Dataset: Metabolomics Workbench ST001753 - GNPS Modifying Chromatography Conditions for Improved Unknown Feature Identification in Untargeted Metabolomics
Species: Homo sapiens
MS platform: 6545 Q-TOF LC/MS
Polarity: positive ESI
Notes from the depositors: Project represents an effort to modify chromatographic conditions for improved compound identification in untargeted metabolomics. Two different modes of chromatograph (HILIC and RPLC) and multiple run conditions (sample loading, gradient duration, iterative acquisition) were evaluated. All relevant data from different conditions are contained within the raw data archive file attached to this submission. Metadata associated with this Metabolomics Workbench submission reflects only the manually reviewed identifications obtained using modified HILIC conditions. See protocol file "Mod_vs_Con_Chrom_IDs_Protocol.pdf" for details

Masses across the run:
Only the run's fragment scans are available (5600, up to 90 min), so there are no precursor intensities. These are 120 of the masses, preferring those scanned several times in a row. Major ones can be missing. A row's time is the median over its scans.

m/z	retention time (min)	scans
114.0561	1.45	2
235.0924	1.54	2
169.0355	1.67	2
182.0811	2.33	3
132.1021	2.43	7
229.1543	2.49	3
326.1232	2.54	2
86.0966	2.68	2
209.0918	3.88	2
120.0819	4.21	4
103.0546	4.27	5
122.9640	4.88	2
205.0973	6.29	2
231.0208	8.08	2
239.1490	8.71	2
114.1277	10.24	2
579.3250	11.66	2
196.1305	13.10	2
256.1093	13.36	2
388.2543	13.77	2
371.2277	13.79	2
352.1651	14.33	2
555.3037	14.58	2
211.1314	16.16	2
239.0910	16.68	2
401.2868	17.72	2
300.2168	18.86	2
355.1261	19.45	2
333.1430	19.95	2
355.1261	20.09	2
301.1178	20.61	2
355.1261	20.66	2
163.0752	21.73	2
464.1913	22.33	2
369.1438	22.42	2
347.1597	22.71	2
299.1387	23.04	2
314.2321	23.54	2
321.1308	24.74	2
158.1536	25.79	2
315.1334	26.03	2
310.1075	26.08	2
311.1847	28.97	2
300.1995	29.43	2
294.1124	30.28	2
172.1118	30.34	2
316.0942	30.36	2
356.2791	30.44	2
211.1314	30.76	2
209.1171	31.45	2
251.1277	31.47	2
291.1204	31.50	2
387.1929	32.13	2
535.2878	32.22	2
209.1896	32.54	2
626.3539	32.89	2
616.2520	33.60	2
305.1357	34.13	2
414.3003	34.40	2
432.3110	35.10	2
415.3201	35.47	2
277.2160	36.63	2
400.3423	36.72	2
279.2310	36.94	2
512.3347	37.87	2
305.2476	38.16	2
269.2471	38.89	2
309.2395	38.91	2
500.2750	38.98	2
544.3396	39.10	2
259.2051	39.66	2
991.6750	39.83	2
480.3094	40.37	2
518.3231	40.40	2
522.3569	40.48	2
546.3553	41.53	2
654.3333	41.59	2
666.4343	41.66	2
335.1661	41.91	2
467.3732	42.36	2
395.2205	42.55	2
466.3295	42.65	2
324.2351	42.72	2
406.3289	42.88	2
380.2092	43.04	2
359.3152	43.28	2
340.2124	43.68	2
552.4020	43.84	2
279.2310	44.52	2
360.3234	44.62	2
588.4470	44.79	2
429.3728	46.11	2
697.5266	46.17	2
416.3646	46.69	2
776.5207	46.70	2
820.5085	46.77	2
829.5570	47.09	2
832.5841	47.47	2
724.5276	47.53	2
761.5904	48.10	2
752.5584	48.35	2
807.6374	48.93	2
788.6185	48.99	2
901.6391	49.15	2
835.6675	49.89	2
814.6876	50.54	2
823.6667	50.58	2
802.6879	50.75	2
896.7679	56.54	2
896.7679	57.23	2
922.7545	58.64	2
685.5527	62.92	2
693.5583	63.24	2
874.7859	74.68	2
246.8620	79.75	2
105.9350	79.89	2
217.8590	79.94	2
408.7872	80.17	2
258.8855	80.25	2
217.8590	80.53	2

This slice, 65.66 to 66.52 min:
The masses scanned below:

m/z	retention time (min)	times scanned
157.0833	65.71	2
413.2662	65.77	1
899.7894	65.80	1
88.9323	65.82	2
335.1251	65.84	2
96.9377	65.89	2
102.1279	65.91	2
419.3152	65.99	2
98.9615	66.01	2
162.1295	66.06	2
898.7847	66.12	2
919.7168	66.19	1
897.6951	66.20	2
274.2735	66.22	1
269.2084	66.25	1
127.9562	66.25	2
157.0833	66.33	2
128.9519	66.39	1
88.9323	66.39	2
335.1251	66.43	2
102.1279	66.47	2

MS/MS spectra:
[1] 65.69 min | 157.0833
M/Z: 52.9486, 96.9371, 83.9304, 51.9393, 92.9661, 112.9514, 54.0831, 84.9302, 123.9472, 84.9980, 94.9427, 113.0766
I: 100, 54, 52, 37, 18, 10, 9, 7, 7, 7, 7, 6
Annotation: Reads as inorganic or metal-containing ion. Estimated probability 0.80.

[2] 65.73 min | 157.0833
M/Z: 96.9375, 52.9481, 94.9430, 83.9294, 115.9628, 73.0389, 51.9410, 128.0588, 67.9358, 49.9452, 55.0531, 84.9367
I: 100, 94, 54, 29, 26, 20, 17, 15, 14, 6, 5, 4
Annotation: Reads as inorganic or metal-containing ion. Estimated probability 0.80.

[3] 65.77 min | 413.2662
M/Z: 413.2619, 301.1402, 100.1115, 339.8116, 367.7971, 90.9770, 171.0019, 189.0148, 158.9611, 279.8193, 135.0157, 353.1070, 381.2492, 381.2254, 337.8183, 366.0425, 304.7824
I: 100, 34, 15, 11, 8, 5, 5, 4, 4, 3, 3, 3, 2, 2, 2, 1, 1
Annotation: Tentatively Diisooctyl phthalate, CC(C)CCCCCOC(=O)c1ccccc1C(=O)OCCCCCC(C)C or a related isomer (C24H38O4, [M+Na]+).

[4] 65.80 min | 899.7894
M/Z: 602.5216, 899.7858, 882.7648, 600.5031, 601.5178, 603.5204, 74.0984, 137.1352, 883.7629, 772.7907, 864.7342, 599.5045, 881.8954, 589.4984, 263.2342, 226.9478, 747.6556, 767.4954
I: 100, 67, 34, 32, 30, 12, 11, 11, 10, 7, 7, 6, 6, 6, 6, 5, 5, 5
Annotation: Best ion formula, uncertain: C57H104NO6+.

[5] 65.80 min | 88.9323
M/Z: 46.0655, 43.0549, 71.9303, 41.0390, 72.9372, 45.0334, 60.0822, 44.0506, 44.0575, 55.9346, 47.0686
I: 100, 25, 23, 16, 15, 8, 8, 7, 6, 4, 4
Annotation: Reads as iron adduct ion (FeHO2+). Estimated probability 0.97.

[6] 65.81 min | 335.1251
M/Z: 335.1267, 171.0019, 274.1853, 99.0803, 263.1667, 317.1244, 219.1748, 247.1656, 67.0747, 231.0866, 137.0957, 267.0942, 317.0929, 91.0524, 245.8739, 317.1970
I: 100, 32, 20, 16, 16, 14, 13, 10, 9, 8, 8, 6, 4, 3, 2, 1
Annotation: Best ion formula, uncertain: C19H20NaO4+.

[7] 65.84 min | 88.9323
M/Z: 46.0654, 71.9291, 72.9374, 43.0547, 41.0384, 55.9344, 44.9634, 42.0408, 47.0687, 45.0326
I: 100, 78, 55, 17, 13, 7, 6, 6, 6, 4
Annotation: Reads as iron adduct ion (FeHO2+). Estimated probability 0.97.

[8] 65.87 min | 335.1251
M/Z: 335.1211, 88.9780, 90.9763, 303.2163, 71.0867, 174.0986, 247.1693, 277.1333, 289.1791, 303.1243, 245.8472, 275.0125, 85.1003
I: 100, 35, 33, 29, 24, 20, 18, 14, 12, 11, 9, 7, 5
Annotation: Low-mass fragments fit 85.1003 C6H13+, 71.0867 C5H11+. Formula: undetermined. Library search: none.

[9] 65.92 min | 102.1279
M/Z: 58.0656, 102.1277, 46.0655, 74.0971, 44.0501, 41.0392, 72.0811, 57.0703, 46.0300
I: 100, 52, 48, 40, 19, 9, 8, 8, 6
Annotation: Tentatively Triethylamine, CCN(CC)CC or a related isomer (C6H15N, [M+H]+). Estimated probability 0.50.
Assigned peaks: 41.0392: C3H5+ | 44.0501: C2H6N+ loss of C4H10 | 46.0655: C2H8N+ loss of C4H8 | 57.0703: C4H9+ loss of C2H7N | 58.0656: C3H8N+ loss of C3H8 | 72.0811: C4H10N+ loss of C2H6 | 74.0971: C4H12N+ loss of C2H4 | 102.1277: precursor
Chance of each structure for C6H15N [M+H]+: Triethylamine, CCN(CC)CC, p=0.47 | not listed, p=0.53

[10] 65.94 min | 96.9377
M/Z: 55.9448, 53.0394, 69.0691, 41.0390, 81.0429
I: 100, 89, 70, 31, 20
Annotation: Formula: undetermined. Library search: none.

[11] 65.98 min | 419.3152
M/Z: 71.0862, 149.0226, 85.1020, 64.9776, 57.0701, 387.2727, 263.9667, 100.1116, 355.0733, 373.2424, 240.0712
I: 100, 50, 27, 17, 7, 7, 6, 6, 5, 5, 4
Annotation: Candidate ion formulas, none certain: C26H43O4+, score 0.57. The first would be C26H42O4 as [M+H]+. If C26H43O4+: assigned product ions: 149.0226 C8H5O3+, 85.1020 C6H13+, 71.0862 C5H11+, 57.0701 C4H9+. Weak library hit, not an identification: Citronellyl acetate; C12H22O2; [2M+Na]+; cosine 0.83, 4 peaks.

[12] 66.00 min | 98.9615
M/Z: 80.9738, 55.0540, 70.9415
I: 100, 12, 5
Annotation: Reads as inorganic or metal-containing ion. Estimated probability 0.80.

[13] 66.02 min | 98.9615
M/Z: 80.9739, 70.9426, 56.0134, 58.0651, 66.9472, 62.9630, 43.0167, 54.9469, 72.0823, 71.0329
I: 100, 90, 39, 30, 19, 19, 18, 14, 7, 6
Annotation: Reads as inorganic or metal-containing ion. Estimated probability 0.80.

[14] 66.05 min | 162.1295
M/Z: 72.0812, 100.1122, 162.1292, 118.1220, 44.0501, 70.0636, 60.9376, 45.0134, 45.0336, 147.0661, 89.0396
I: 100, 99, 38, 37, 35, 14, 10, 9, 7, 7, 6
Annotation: Low-mass fragments fit 100.1122 C6H14N+, 89.0396 C7H5+, 72.0812 C4H10N+, 44.0501 C2H6N+. Formula: undetermined. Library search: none.

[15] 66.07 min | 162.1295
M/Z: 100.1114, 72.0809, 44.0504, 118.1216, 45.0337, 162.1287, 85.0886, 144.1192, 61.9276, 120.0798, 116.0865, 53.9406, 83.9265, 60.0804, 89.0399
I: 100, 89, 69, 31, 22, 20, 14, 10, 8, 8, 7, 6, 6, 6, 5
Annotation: Low-mass fragments fit 100.1114 C6H14N+, 72.0809 C4H10N+, 60.0804 C3H10N+, 44.0504 C2H6N+. Formula: undetermined. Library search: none.

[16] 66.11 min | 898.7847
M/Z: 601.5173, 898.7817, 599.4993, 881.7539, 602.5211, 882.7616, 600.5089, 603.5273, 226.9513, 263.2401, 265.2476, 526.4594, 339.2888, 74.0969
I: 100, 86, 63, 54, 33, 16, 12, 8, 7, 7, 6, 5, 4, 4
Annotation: triacylglycerol; TG 54:5; C57H100O6; [M+NH4]+.
Assigned peaks: 74.0969: C4H12N+ | 339.2888: C21H39O3+ | 526.4594: C35H60NO2+ | 599.4993: C39H67O4+ | 601.5173: C39H69O4+ | 881.7539: C57H101O6+ loss of NH3 | 898.7817: precursor

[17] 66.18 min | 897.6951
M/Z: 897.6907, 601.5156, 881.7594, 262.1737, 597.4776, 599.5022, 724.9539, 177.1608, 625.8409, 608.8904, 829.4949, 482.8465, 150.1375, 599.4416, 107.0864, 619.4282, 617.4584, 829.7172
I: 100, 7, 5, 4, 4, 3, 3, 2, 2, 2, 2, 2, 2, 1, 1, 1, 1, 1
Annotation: Best ion formula, uncertain: C57H94NaO6+.

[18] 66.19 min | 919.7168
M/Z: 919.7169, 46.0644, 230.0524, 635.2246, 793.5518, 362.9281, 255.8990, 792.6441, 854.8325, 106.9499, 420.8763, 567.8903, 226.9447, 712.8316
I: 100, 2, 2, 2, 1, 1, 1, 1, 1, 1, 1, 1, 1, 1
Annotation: Comes out with scan 16, and the two masses fit one molecule, C57H100O6, as [M+NH4]+ there and [M+K]+ here. The ion is then C57H100KO6+.

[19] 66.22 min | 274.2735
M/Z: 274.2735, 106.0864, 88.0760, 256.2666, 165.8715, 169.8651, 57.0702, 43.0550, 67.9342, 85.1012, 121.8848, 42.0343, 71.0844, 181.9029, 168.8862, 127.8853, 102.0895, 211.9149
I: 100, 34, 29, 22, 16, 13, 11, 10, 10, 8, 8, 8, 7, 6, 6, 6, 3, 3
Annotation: Tentatively Lauryldiethanolamine, CCCCCCCCCCCCN(CCO)CCO or a related isomer (C16H35NO2, [M+H]+). Estimated probability 0.58.
Assigned peaks: 42.0343: C2H4N+ | 43.0550: C3H7+ | 57.0702: C4H9+ | 71.0844: C5H11+ | 85.1012: C6H13+ loss of C10H23NO2 | 88.0760: C4H10NO+ loss of C12H26O | 106.0864: C4H12NO2+ loss of C12H24 | 274.2735: precursor

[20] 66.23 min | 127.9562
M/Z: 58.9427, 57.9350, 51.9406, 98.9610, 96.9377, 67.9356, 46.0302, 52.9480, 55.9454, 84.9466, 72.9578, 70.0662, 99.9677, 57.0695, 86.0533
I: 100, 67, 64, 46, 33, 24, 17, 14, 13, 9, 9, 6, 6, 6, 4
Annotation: Reads as inorganic or metal-containing ion. Estimated probability 0.80.

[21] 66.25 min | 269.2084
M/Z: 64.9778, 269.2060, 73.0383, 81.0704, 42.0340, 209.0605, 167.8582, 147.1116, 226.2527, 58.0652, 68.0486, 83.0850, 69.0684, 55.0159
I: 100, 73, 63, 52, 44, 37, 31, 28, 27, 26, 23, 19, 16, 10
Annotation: Low-mass fragments fit 83.0850 C6H11+, 58.0652 C3H8N+, 42.0340 C2H4N+. Formula: undetermined. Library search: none.

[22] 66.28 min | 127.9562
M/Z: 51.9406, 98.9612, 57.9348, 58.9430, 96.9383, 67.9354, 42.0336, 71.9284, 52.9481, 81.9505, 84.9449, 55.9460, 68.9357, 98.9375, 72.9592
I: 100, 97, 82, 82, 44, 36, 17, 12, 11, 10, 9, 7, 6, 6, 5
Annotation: Reads as inorganic or metal-containing ion. Estimated probability 0.80.

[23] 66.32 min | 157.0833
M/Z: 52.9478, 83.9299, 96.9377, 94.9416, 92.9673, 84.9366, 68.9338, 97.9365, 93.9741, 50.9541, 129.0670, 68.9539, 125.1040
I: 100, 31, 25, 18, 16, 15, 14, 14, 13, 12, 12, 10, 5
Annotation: Reads as inorganic or metal-containing ion. Estimated probability 0.80.

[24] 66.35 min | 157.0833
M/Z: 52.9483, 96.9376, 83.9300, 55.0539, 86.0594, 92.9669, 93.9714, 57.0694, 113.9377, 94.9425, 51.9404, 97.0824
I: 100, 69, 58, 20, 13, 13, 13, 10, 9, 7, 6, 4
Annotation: Reads as inorganic or metal-containing ion. Estimated probability 0.80.

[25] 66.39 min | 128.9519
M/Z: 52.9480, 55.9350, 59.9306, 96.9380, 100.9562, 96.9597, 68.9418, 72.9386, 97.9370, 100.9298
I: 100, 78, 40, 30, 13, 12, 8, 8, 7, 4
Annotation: Reads as inorganic or metal-containing ion. Estimated probability 0.80.

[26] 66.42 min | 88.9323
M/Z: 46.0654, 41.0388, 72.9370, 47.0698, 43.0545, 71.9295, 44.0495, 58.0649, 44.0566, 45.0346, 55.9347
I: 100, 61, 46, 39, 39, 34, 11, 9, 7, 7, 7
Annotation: Reads as iron adduct ion (FeHO2+). Estimated probability 0.97.

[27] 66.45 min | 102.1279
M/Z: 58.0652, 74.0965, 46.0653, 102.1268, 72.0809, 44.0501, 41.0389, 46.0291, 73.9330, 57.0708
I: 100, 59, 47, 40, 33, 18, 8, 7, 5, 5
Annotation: Tentatively Triethylamine, CCN(CC)CC or a related isomer (C6H15N, [M+H]+). Estimated probability 0.50.
Assigned peaks: 41.0389: C3H5+ | 44.0501: C2H6N+ loss of C4H10 | 46.0653: C2H8N+ loss of C4H8 | 57.0708: C4H9+ loss of C2H7N | 58.0652: C3H8N+ loss of C3H8 | 72.0809: C4H10N+ loss of C2H6 | 74.0965: C4H12N+ loss of C2H4 | 102.1268: precursor
Chance of each structure for C6H15N [M+H]+: Triethylamine, CCN(CC)CC, p=0.48 | not listed, p=0.52

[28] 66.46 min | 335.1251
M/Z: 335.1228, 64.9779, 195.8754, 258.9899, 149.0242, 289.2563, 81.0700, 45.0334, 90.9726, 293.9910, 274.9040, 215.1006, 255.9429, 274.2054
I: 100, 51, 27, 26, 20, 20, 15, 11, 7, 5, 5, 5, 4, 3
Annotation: Low-mass fragments fit 81.0700 C6H9+, 45.0334 C2H5O+. Formula: undetermined. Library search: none.

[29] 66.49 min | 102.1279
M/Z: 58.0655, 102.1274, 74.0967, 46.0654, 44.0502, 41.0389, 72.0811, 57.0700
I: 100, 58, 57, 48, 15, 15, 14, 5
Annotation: Tentatively Triethylamine, CCN(CC)CC or a related isomer (C6H15N, [M+H]+). Estimated probability 0.50.
Assigned peaks: 41.0389: C3H5+ | 44.0502: C2H6N+ loss of C4H10 | 46.0654: C2H8N+ loss of C4H8 | 57.0700: C4H9+ loss of C2H7N | 58.0655: C3H8N+ loss of C3H8 | 72.0811: C4H10N+ loss of C2H6 | 74.0967: C4H12N+ loss of C2H4 | 102.1274: precursor
Chance of each structure for C6H15N [M+H]+: Triethylamine, CCN(CC)CC, p=0.48 | not listed, p=0.52

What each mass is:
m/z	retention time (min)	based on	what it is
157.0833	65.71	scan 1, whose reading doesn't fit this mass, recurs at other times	unknown (perhaps background, or a peak's tail)
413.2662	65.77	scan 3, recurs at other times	tentatively Diisooctyl phthalate or an isomer, C24H38O4 [M+Na]+, usually a lab contaminant (perhaps background, or a peak's tail)
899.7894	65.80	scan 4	perhaps an isotope peak of C57H104NO6+
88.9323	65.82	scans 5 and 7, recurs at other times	probably an iron adduct ion (perhaps background, or a peak's tail)
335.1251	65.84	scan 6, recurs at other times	tentatively C19H20NaO4+ (perhaps background, or a peak's tail)
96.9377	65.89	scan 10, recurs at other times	unknown (perhaps background, or a peak's tail)
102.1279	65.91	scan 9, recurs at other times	tentatively Triethylamine or an isomer, C6H15N [M+H]+, usually a lab contaminant (perhaps background, or a peak's tail)
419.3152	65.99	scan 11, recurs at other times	unknown (perhaps background, or a peak's tail)
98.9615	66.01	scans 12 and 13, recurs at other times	probably an inorganic or metal-containing ion (perhaps background, or a peak's tail)
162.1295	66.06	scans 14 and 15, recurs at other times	unknown (perhaps background, or a peak's tail)
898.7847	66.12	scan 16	TG 54:5, C57H100O6 [M+NH4]+
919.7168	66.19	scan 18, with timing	probably [M+K]+ of the molecule that gives 898.7847 (TG 54:5)
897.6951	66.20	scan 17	tentatively C57H94NaO6+
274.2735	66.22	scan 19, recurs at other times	tentatively Lauryldiethanolamine or an isomer, C16H35NO2 [M+H]+, usually a lab contaminant (perhaps background, or a peak's tail)
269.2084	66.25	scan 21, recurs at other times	unknown (perhaps background, or a peak's tail)
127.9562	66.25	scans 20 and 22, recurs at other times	probably an inorganic or metal-containing ion (perhaps background, or a peak's tail)
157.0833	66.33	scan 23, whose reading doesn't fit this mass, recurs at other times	unknown (perhaps background, or a peak's tail)
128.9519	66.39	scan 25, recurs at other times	probably an inorganic or metal-containing ion (perhaps background, or a peak's tail)
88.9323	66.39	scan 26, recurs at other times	probably an iron adduct ion (perhaps background, or a peak's tail)
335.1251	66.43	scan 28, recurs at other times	unknown (perhaps background, or a peak's tail)
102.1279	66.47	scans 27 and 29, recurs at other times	tentatively Triethylamine or an isomer, C6H15N [M+H]+, usually a lab contaminant (perhaps background, or a peak's tail)

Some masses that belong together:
- At 66.12 min, 2 masses probably come from one molecule, TG 54:5 (C57H100O6): 898.7847 [M+NH4]+ and 919.7168 [M+K]+.